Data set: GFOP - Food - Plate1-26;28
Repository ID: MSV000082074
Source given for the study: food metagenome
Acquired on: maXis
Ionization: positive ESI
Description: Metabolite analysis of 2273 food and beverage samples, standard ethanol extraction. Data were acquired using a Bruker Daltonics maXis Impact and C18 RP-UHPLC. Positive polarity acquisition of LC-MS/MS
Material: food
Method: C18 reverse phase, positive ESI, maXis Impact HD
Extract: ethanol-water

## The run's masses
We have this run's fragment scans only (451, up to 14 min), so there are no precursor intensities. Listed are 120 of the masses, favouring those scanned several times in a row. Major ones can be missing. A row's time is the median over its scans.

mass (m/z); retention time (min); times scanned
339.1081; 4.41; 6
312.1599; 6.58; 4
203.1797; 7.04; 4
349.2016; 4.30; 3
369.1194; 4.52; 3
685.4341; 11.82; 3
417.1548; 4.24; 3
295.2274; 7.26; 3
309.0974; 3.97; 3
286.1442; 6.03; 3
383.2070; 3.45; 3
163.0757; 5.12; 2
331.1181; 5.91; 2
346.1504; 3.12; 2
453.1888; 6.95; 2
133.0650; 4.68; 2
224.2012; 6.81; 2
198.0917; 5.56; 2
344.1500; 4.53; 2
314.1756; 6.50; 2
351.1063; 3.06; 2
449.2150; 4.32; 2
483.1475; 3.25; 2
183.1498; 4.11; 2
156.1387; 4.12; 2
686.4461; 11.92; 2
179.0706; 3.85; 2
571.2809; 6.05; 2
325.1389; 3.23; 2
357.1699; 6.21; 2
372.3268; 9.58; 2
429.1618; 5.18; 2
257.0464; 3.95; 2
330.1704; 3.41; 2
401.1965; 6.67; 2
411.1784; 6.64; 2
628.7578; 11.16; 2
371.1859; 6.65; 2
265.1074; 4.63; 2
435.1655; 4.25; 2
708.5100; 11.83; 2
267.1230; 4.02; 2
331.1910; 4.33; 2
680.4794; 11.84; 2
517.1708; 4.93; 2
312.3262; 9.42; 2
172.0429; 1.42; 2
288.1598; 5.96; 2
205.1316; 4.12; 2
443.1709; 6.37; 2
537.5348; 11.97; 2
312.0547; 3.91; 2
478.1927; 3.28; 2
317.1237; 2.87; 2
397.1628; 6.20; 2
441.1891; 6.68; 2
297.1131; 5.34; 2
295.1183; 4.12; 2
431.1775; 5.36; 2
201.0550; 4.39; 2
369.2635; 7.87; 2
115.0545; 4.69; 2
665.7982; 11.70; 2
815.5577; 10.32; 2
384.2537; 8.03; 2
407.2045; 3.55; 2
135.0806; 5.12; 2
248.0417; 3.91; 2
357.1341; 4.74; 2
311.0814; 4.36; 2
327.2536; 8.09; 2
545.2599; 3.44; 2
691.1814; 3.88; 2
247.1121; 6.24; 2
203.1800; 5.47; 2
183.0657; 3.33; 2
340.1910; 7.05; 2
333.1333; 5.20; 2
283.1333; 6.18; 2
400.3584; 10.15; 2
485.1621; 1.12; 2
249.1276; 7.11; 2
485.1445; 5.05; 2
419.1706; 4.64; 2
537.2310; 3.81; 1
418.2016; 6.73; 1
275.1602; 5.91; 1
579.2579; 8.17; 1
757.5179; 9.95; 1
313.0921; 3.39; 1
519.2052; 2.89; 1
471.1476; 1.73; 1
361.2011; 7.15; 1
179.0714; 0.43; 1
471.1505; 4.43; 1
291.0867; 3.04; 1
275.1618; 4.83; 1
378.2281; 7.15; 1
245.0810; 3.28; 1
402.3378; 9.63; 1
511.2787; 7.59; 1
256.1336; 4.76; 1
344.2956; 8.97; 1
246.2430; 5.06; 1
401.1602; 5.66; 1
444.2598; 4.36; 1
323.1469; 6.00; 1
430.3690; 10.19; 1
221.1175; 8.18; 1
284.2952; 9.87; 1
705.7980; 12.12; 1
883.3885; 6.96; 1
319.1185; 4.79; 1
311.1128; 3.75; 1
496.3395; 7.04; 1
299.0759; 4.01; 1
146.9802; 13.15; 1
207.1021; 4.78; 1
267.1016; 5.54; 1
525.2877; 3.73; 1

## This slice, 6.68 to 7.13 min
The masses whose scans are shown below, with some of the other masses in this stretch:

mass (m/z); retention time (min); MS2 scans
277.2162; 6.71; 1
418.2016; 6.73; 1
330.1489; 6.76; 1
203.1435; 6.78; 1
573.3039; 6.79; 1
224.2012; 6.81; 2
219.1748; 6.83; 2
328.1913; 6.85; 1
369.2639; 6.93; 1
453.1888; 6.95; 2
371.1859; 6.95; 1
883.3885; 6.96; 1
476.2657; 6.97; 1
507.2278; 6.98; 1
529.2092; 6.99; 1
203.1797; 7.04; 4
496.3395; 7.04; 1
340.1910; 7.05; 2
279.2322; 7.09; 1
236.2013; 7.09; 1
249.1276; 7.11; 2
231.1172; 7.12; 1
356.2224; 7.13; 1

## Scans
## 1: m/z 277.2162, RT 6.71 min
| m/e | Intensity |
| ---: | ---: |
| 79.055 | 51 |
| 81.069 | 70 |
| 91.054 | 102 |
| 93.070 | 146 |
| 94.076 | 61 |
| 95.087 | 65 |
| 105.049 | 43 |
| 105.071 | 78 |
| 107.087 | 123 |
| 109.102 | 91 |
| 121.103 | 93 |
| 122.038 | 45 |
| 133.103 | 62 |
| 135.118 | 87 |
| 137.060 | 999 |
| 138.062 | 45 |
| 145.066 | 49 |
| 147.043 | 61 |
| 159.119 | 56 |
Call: Composition C18H29O2+; not identified further. (p = 0.99).
Peaks: 145.066 = C10H9O+; 137.060 = C8H9O2+; 135.118 = C10H15+; 109.102 = C8H13+; 107.087 = C8H11+; 105.071 = C8H9+; 93.070 = C7H9+; 91.054 = C7H7+; 81.069 = C6H9+; 79.055 = C6H7+
Ranked candidates for C18H28O2 [M+H]+: 2-methoxy-4-[(E)-undec-3-enyl]phenol, CCCCCCCC=CCCc1ccc(O)c(OC)c1 (9%); 2-methoxy-4-[(E)-9-methyldec-7-enyl]phenol, COc1cc(CCCCCCC=CC(C)C)ccc1O (4%); C=C(CCCCCCC)CCc1ccc(O)c(OC)c1 (in silico) (3%); not listed (84%)

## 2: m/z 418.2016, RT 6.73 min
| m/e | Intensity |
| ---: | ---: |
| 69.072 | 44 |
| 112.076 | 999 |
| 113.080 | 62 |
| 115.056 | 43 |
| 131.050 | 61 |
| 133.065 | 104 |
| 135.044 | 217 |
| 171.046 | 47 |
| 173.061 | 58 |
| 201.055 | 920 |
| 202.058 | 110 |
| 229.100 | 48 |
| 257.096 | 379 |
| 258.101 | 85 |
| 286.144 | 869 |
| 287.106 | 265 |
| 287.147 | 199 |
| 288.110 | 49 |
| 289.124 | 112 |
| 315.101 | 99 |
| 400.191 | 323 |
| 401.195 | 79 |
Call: Precursor loses H2O to 400.191. Small ions: 112.076 C6H10NO+. Candidate ion formulas, none certain: C18H32N3O6S+ 0.43. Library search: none.

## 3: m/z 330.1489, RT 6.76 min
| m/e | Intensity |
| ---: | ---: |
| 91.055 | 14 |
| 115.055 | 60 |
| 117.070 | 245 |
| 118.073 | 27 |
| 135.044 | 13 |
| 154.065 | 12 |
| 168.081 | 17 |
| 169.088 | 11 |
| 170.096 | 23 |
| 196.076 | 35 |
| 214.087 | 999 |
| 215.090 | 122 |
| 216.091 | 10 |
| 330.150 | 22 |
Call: Candidate ion formulas, none certain: C22H20NO2+ 0.67; C14H24N3O4S+ 0.29. If C22H20NO2+: fragments: 214.087 C13H12NO2+, 117.070 C9H9+, 115.055 C9H7+. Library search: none.

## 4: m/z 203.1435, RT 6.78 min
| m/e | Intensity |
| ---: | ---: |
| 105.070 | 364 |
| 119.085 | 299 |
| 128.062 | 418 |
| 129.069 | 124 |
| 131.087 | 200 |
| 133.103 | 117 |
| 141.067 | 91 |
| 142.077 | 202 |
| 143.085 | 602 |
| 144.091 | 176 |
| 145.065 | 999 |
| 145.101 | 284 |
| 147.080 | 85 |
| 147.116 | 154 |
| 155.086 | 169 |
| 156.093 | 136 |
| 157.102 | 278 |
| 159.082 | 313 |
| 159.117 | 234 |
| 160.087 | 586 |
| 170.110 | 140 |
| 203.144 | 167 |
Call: Composition C14H19O+; not identified further. (p = 0.99).
Peaks: 203.144 = C14H19O+ (precursor); 170.110 = C13H14+•; 159.117 = C12H15+ loss of C2H4O; 159.082 = C11H11O+ loss of C3H8; 157.102 = C12H13+ loss of C2H6O; 156.093 = C12H12+•; 155.086 = C12H11+; 147.080 = C10H11O+ loss of C4H8; 145.101 = C11H13+ loss of C3H6O; 145.065 = C10H9O+ loss of C4H10; 143.085 = C11H11+ loss of C3H8O; 142.077 = C11H10+•; 129.069 = C10H9+ loss of C4H10O; 128.062 = C10H8+•; 119.085 = C9H11+ loss of C5H8O; 105.070 = C8H9+ loss of C6H10O

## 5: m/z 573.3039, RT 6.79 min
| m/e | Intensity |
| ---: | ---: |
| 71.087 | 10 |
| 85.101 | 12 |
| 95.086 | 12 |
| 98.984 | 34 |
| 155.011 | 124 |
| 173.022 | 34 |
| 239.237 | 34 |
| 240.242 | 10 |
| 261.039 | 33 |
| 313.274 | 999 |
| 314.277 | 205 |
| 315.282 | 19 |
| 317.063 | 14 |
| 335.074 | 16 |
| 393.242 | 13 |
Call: Probably LPI 16:0, C25H49O12P, as [M+H]+. (p = 0.90).
Peaks: 313.274 = C19H37O3+; 155.011 = C3H8O5P+

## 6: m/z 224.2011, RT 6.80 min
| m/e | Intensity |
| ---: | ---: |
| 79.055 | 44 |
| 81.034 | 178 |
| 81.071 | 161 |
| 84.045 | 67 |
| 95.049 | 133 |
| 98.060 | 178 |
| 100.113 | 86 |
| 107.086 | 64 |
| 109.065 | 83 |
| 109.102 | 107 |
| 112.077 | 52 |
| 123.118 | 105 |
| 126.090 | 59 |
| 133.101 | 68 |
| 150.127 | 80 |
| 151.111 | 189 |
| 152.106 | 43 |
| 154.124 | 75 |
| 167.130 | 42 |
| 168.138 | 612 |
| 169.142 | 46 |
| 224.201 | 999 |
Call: Probably FA 10:2 amide of isobutylamine, C14H25NO, as [M+H]+. (p = 0.77).
Peaks: 224.201 = C14H26NO+ (precursor); 168.138 = C10H18NO+ loss of C4H8; 151.111 = C10H15O+ loss of C4H11N; 123.118 = C9H15+; 112.077 = C6H10NO+; 109.102 = C8H13+; 109.065 = C7H9O+; 107.086 = C8H11+; 100.113 = C6H14N+; 98.060 = C5H8NO+; 95.049 = C6H7O+; 84.045 = C4H6NO+; 81.034 = C5H5O+

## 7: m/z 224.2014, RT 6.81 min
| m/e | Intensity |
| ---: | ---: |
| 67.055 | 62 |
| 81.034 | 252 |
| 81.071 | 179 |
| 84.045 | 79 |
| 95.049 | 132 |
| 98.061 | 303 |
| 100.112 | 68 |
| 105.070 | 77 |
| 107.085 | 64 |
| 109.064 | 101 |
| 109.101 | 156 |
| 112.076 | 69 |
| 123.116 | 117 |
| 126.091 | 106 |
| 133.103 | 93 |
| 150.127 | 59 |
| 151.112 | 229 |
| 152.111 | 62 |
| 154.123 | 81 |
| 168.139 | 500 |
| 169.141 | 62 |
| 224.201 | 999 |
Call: Probably FA 10:2 amide of isobutylamine, C14H25NO, as [M+H]+. (p = 0.77).
Peaks: 224.201 = C14H26NO+ (precursor); 168.139 = C10H18NO+ loss of C4H8; 154.123 = C9H16NO+ loss of C5H10; 151.112 = C10H15O+ loss of C4H11N; 150.127 = C10H16N+ loss of C4H10O; 126.091 = C7H12NO+ loss of C7H14; 123.116 = C9H15+; 112.076 = C6H10NO+; 109.101 = C8H13+; 109.064 = C7H9O+; 107.085 = C8H11+; 105.070 = C8H9+; 100.112 = C6H14N+; 98.061 = C5H8NO+; 95.049 = C6H7O+; 84.045 = C4H6NO+; 81.071 = C6H9+; 81.034 = C5H5O+; 67.055 = C5H7+

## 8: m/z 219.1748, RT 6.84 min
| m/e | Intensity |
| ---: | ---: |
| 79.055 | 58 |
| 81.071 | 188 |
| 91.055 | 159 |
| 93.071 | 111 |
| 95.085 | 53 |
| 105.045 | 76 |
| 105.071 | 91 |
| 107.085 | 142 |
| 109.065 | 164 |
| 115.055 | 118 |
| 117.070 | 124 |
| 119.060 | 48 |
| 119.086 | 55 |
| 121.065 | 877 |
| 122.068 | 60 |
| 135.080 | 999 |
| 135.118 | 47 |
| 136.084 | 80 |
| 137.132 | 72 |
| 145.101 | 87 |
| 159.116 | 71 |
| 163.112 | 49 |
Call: Composition C15H23O+; not identified further. (p = 1.00).
Peaks: 163.112 = C11H15O+ loss of C4H8; 159.116 = C12H15+ loss of C3H8O; 145.101 = C11H13+ loss of C4H10O; 137.132 = C10H17+ loss of C5H6O; 135.118 = C10H15+ loss of C5H8O; 135.080 = C9H11O+ loss of C6H12; 121.065 = C8H9O+ loss of C7H14; 119.086 = C9H11+; 117.070 = C9H9+; 115.055 = C9H7+; 109.065 = C7H9O+; 107.085 = C8H11+; 105.071 = C8H9+; 95.085 = C7H11+; 93.071 = C7H9+; 91.055 = C7H7+; 81.071 = C6H9+; 79.055 = C6H7+

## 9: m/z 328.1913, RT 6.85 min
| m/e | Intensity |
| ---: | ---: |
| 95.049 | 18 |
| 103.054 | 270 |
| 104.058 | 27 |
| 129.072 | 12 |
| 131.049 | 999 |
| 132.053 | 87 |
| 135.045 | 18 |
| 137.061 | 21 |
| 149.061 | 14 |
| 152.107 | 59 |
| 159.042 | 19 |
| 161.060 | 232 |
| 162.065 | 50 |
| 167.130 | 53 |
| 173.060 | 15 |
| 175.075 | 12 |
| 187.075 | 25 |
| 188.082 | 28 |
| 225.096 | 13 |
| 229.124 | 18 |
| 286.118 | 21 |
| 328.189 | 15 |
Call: Composition C20H26NO3+; not identified further. (p = 1.00).
Peaks: 328.189 = C20H26NO3+ (precursor); 161.060 = C10H9O2+; 152.107 = C9H14NO+; 131.049 = C9H7O+; 103.054 = C8H7+

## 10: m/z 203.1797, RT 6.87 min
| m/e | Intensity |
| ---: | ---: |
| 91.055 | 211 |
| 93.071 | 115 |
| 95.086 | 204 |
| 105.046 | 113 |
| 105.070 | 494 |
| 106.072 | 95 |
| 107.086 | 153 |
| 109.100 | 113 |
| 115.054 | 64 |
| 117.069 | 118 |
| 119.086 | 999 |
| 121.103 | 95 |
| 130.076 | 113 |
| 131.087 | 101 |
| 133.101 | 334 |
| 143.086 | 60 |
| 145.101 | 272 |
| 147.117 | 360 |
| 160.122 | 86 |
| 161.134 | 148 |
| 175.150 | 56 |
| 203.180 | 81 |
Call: Composition C15H23+; not identified further. (p = 1.00).
Peaks: 203.180 = C15H23+ (precursor); 147.117 = C11H15+ loss of C4H8; 145.101 = C11H13+ loss of C4H10; 133.101 = C10H13+ loss of C5H10; 119.086 = C9H11+ loss of C6H12; 117.069 = C9H9+ loss of C6H14; 107.086 = C8H11+ loss of C7H12; 105.070 = C8H9+ loss of C7H14; 95.086 = C7H11+; 93.071 = C7H9+; 91.055 = C7H7+

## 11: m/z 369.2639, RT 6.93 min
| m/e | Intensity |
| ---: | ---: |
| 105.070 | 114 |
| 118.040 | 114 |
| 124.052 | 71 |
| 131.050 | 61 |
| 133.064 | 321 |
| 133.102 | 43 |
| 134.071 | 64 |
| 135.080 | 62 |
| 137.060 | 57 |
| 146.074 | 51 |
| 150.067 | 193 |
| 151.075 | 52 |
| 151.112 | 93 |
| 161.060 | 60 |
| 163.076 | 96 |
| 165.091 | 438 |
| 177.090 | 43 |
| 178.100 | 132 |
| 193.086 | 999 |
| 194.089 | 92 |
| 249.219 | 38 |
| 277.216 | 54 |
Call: Tentative composition C21H37O5+. (p = 0.84).
Peaks: 277.216 = C18H29O2+ loss of C3H8O3; 193.086 = C11H13O3+; 178.100 = C11H14O2+•; 165.091 = C10H13O2+; 163.076 = C10H11O2+; 161.060 = C10H9O2+; 151.112 = C10H15O+; 150.067 = C9H10O2+•; 137.060 = C8H9O2+; 135.080 = C9H11O+; 133.102 = C10H13+; 133.064 = C9H9O+; 131.050 = C9H7O+; 105.070 = C8H9+

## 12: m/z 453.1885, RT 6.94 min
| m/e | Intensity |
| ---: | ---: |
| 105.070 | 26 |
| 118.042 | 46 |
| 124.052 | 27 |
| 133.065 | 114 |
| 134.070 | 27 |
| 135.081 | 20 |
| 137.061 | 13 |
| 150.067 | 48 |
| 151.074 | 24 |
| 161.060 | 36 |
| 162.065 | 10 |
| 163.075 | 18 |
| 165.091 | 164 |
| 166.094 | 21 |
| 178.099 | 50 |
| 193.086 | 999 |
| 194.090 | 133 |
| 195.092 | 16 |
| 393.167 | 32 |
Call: [M+Na]+ of 2-(4-Allyl-2,6-dimethoxyphenoxy)-1-(3,4-dimethoxyphenyl)propyl acetate (C24H30O7); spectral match. C=CCc1cc(OC)c(OC(C)C(OC(C)=O)c2ccc(OC)c(OC)c2)c(OC)c1.
Peaks: 393.167 = C22H26NaO5+ loss of C2H4O2; 193.086 = C11H13O3+ (piece *Oc1c(OC)cc(CC=C)cc1OC); 165.091 = C10H13O2+; 161.060 = C10H9O2+; 133.065 = C9H9O+; 105.070 = C8H9+

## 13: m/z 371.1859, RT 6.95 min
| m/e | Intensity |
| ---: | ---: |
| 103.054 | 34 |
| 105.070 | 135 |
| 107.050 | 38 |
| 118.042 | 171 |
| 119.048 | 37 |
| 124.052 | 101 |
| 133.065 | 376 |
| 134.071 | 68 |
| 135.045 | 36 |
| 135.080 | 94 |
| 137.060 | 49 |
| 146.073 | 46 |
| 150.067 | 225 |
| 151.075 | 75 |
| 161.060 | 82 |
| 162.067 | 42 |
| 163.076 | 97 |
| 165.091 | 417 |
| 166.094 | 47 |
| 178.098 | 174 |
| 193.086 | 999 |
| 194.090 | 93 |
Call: Tentatively C=CCc1cc(OC)c(OC(C)C(O)c2ccc(OC)c(OC)c2)c(OC)c1 (C22H28O6, [M+H-H2O]+). (p = 0.56).
Peaks: 193.086 = C11H13O3+; 178.098 = C11H14O2+•; 165.091 = C10H13O2+; 163.076 = C10H11O2+; 161.060 = C10H9O2+; 151.075 = C9H11O2+; 150.067 = C9H10O2+•; 137.060 = C8H9O2+; 135.080 = C9H11O+; 133.065 = C9H9O+; 124.052 = C7H8O2+•; 118.042 = C8H6O+•; 105.070 = C8H9+
Ranked candidates for C22H28O6 [M+H-H2O]+: C=CCc1cc(OC)c(OC(C)C(O)c2ccc(OC)c(OC)c2)c(OC)c1 (56%); C=CCc1cc(OC)c(OC(C)C(OC)c2ccc(O)c(OC)c2)c(OC)c1 (11%); not listed (33%)

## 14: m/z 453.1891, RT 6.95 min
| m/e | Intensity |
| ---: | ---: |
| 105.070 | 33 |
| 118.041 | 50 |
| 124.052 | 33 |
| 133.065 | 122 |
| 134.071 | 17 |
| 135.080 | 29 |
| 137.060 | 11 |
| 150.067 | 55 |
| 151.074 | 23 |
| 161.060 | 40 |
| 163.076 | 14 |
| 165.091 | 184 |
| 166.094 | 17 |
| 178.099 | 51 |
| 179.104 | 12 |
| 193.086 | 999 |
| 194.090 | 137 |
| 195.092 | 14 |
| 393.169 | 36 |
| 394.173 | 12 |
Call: Neutral formula C24H30O7 ([M+Na]+); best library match 2-(4-Allyl-2,6-dimethoxyphenoxy)-1-(3,4-dimethoxyphenyl)propyl acetate, SMILES C=CCc1cc(OC)c(OC(C)C(OC(C)=O)c2ccc(OC)c(OC)c2)c(OC)c1. (Benzenoids / Benzene and substituted derivatives).
Peaks: 393.169 = C22H26NaO5+ loss of C2H4O2; 193.086 = C11H13O3+ (piece *Oc1c(OC)cc(CC=C)cc1OC); 165.091 = C10H13O2+; 163.076 = C10H11O2+; 161.060 = C10H9O2+; 137.060 = C8H9O2+ (piece *c1ccc(OC)c(OC)c1); 133.065 = C9H9O+; 105.070 = C8H9+

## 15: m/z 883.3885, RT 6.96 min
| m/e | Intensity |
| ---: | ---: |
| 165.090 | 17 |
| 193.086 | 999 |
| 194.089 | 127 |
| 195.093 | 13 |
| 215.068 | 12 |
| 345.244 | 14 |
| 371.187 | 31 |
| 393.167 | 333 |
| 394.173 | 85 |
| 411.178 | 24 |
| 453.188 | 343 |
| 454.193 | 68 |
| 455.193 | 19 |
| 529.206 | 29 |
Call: Comes out with scan 12, and together they fit one molecule, C24H30O7, as [M+Na]+ there and [2M+Na]+ here. That would make the ion C48H60NaO14+.
Peaks: 453.188 = C24H30NaO7+; 393.167 = C22H26NaO5+; 193.086 = C11H13O3+

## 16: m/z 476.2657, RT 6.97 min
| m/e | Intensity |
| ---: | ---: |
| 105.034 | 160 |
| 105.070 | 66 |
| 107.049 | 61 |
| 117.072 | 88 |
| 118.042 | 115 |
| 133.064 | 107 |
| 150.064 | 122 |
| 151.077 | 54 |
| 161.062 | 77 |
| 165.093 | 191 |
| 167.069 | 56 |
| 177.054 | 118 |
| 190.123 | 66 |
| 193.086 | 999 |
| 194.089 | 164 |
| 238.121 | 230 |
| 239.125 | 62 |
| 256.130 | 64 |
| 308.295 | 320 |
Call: Likely formula C26H34O7 ([M+NH4]+, ion C26H38NO7+). (p = 0.93). Likely class: Benzene and substituted derivatives.
Peaks: 238.121 = C13H18O4+•; 193.086 = C11H13O3+; 190.123 = C12H16NO+; 177.054 = C10H9O3+; 118.042 = C8H6O+•; 107.049 = C7H7O+; 105.070 = C8H9+; 105.034 = C7H5O+
Ranked candidates for C26H34O7 [M+NH4]+: C=CCc1cc(OC)c(OC(C)C(OC(=O)CCC)c2ccc(OC)c(OC)c2)c(OC)c1 (in silico) (22%); not listed (78%)

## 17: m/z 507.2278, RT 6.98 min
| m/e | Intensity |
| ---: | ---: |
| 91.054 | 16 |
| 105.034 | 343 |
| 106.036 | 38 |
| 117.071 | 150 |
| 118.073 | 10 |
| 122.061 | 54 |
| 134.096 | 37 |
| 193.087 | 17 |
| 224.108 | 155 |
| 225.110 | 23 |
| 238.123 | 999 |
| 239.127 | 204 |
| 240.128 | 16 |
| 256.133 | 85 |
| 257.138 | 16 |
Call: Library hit: Asperphenamate; C32H30N2O4; [M+H]+; O=C(NC(COC(=O)C(Cc1ccccc1)NC(=O)c1ccccc1)Cc1ccccc1)c1ccccc1. Compound class: Organic acids and derivatives / Carboxylic acids and derivatives.
Peaks: 256.133 = C16H18NO2+; 238.123 = C16H16NO+ (piece *CC(Cc1ccccc1)NC(=O)c1ccccc1); 224.108 = C15H14NO+ (piece *C(Cc1ccccc1)NC(=O)c1ccccc1); 134.096 = C9H12N+; 122.061 = C7H8NO+ (piece *NC(=O)c1ccccc1); 117.071 = C9H9+; 105.034 = C7H5O+ benzoyl

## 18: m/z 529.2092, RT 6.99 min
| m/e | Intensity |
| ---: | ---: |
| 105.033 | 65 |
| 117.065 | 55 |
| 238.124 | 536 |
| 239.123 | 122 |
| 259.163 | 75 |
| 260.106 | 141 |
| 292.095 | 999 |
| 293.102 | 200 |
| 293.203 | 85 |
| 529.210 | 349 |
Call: Comes out with scan 17, and together they fit one molecule, C32H30N2O4, as [M+H]+ there and [M+Na]+ here. [M+Na]+ of C32H30N2O4: Asperphenamate, O=C(NC(COC(=O)C(Cc1ccccc1)NC(=O)c1ccccc1)Cc1ccccc1)c1ccccc1. (p = 0.96).
Peaks: 529.210 = C32H30N2NaO4+ (precursor); 293.102 = C16H16NNaO3+•; 292.095 = C16H15NNaO3+; 105.033 = C7H5O+ benzoyl
Ranked candidates for C32H30N2O4 [M+Na]+: Asperphenamate, O=C(NC(COC(=O)C(Cc1ccccc1)NC(=O)c1ccccc1)Cc1ccccc1)c1ccccc1 (96%); not listed (4%)

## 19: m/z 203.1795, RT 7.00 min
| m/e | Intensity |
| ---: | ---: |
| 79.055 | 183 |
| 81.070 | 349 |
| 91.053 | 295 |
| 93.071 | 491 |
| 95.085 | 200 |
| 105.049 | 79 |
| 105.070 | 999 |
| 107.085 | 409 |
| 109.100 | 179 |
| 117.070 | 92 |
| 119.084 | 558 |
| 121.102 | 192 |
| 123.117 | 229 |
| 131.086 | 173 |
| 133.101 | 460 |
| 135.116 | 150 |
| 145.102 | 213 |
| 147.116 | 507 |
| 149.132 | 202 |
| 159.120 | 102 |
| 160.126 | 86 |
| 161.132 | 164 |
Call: Composition C15H23+; not identified further. (p = 1.00).
Peaks: 161.132 = C12H17+ loss of C3H6; 145.102 = C11H13+ loss of C4H10; 133.101 = C10H13+ loss of C5H10; 131.086 = C10H11+ loss of C5H12; 123.117 = C9H15+ loss of C6H8; 121.102 = C9H13+ loss of C6H10; 117.070 = C9H9+ loss of C6H14; 107.085 = C8H11+ loss of C7H12; 105.070 = C8H9+ loss of C7H14; 95.085 = C7H11+; 93.071 = C7H9+; 91.053 = C7H7+; 81.070 = C6H9+

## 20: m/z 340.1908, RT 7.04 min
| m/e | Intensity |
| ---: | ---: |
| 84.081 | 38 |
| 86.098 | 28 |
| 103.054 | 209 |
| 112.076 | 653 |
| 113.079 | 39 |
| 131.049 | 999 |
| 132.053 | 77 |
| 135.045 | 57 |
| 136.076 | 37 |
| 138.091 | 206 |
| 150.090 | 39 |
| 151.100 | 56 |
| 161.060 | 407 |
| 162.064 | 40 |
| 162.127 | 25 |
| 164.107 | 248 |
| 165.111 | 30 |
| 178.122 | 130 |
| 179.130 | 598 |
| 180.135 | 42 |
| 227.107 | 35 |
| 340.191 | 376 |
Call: Composition C21H26NO3+; not identified further. (p = 0.99).
Peaks: 340.191 = C21H26NO3+ (precursor); 179.130 = C11H17NO+•; 178.122 = C11H16NO+; 164.107 = C10H14NO+; 161.060 = C10H9O2+; 138.091 = C8H12NO+; 135.045 = C8H7O2+; 131.049 = C9H7O+; 112.076 = C6H10NO+; 103.054 = C8H7+

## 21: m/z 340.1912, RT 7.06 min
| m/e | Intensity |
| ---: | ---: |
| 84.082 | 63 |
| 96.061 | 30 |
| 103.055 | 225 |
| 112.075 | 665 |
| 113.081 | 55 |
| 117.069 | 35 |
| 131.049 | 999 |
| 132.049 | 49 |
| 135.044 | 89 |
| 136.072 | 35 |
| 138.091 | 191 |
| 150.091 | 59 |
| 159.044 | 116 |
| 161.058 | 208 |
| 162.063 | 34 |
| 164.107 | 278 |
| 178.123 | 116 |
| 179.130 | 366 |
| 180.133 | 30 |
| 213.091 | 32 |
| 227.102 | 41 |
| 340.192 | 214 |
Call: Composition C21H26NO3+; not identified further. (p = 0.99). Likely class: Benzodioxoles.
Peaks: 340.192 = C21H26NO3+ (precursor); 179.130 = C11H17NO+•; 178.123 = C11H16NO+; 164.107 = C10H14NO+; 159.044 = C10H7O2+; 150.091 = C9H12NO+; 138.091 = C8H12NO+; 135.044 = C8H7O2+; 131.049 = C9H7O+; 112.075 = C6H10NO+; 103.055 = C8H7+

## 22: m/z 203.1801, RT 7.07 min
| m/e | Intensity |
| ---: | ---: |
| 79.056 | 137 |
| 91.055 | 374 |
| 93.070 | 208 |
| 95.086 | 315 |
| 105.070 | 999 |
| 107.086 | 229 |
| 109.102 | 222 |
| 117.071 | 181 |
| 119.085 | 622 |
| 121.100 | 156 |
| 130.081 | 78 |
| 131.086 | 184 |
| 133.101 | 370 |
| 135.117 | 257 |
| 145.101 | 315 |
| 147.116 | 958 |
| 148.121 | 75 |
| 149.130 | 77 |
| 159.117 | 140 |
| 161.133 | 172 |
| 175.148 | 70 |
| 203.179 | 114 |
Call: Composition C15H23+; not identified further. (p = 1.00).
Peaks: 203.179 = C15H23+ (precursor); 175.148 = C13H19+ loss of C2H4; 161.133 = C12H17+ loss of C3H6; 159.117 = C12H15+ loss of C3H8; 147.116 = C11H15+ loss of C4H8; 145.101 = C11H13+ loss of C4H10; 135.117 = C10H15+ loss of C5H8; 133.101 = C10H13+ loss of C5H10; 131.086 = C10H11+ loss of C5H12; 119.085 = C9H11+ loss of C6H12; 117.071 = C9H9+ loss of C6H14; 109.102 = C8H13+ loss of C7H10; 107.086 = C8H11+ loss of C7H12; 105.070 = C8H9+ loss of C7H14; 95.086 = C7H11+; 93.070 = C7H9+; 91.055 = C7H7+

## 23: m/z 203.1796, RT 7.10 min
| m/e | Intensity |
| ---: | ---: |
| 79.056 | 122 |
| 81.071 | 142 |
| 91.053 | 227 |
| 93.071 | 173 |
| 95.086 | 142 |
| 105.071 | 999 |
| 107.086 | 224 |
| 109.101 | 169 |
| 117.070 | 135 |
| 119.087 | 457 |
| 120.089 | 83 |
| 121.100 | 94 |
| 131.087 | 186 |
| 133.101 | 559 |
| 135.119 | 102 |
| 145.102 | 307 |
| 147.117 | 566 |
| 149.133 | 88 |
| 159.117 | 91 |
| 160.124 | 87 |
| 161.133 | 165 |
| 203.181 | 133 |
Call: Composition C15H23+; not identified further. (p = 1.00).
Peaks: 203.181 = C15H23+ (precursor); 161.133 = C12H17+ loss of C3H6; 159.117 = C12H15+ loss of C3H8; 149.133 = C11H17+ loss of C4H6; 147.117 = C11H15+ loss of C4H8; 145.102 = C11H13+ loss of C4H10; 133.101 = C10H13+ loss of C5H10; 131.087 = C10H11+ loss of C5H12; 119.087 = C9H11+ loss of C6H12; 117.070 = C9H9+ loss of C6H14; 109.101 = C8H13+ loss of C7H10; 107.086 = C8H11+ loss of C7H12; 105.071 = C8H9+ loss of C7H14; 95.086 = C7H11+; 81.071 = C6H9+

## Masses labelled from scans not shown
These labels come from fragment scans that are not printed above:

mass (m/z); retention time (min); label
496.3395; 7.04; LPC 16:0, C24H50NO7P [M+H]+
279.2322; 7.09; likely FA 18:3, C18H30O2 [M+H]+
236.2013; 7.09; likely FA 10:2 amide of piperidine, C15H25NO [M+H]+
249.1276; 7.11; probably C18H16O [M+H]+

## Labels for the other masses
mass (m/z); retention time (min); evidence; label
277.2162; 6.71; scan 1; C18H29O2+
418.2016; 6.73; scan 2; unknown
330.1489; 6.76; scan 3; unknown
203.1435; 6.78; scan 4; C14H19O+
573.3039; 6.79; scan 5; likely LPI 16:0, C25H49O12P [M+H]+
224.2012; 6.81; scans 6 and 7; likely FA 10:2 amide of isobutylamine, C14H25NO [M+H]+
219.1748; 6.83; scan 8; C15H23O+
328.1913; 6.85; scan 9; C20H26NO3+
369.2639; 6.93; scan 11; tentatively C21H37O5+
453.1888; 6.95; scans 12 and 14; putatively 2-(4-Allyl-2,6-dimethoxyphenoxy)-1-(3,4-dimethoxyphenyl)propyl acetate, C24H30O7 [M+Na]+
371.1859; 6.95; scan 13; tentatively C=CCc1cc(OC)c(OC(C)C(O)c2ccc(OC)c(OC)c2)c(OC)c1, C22H28O6 [M+H-H2O]+
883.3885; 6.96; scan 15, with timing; probably [2M+Na]+ of the molecule that gives 453.1888 (C24H30O7)
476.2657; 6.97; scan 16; probably C26H34O7 [M+NH4]+
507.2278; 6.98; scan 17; putatively Asperphenamate, C32H30N2O4 [M+H]+
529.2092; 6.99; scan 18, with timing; probably [M+Na]+ of the molecule that gives 507.2278 (putatively Asperphenamate)
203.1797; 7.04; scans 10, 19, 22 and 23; C15H23+
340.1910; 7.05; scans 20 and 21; C21H26NO3+
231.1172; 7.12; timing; probably [M+H-H2O]+ of the molecule that gives 249.1276 (C18H16O)
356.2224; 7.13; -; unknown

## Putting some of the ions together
- At 6.95 min, 2 masses probably come from one molecule, putatively 2-(4-Allyl-2,6-dimethoxyphenoxy)-1-(3,4-dimethoxyphenyl)propyl acetate (C24H30O7): 453.1888 [M+Na]+ and 883.3885 [2M+Na]+.
- At 6.98 min, 2 masses probably come from one molecule, putatively Asperphenamate (C32H30N2O4): 507.2278 [M+H]+ and 529.2092 [M+Na]+.
- At 7.11 min, 2 masses probably come from one molecule, C18H16O: 249.1276 [M+H]+ and 231.1172 [M+H-H2O]+.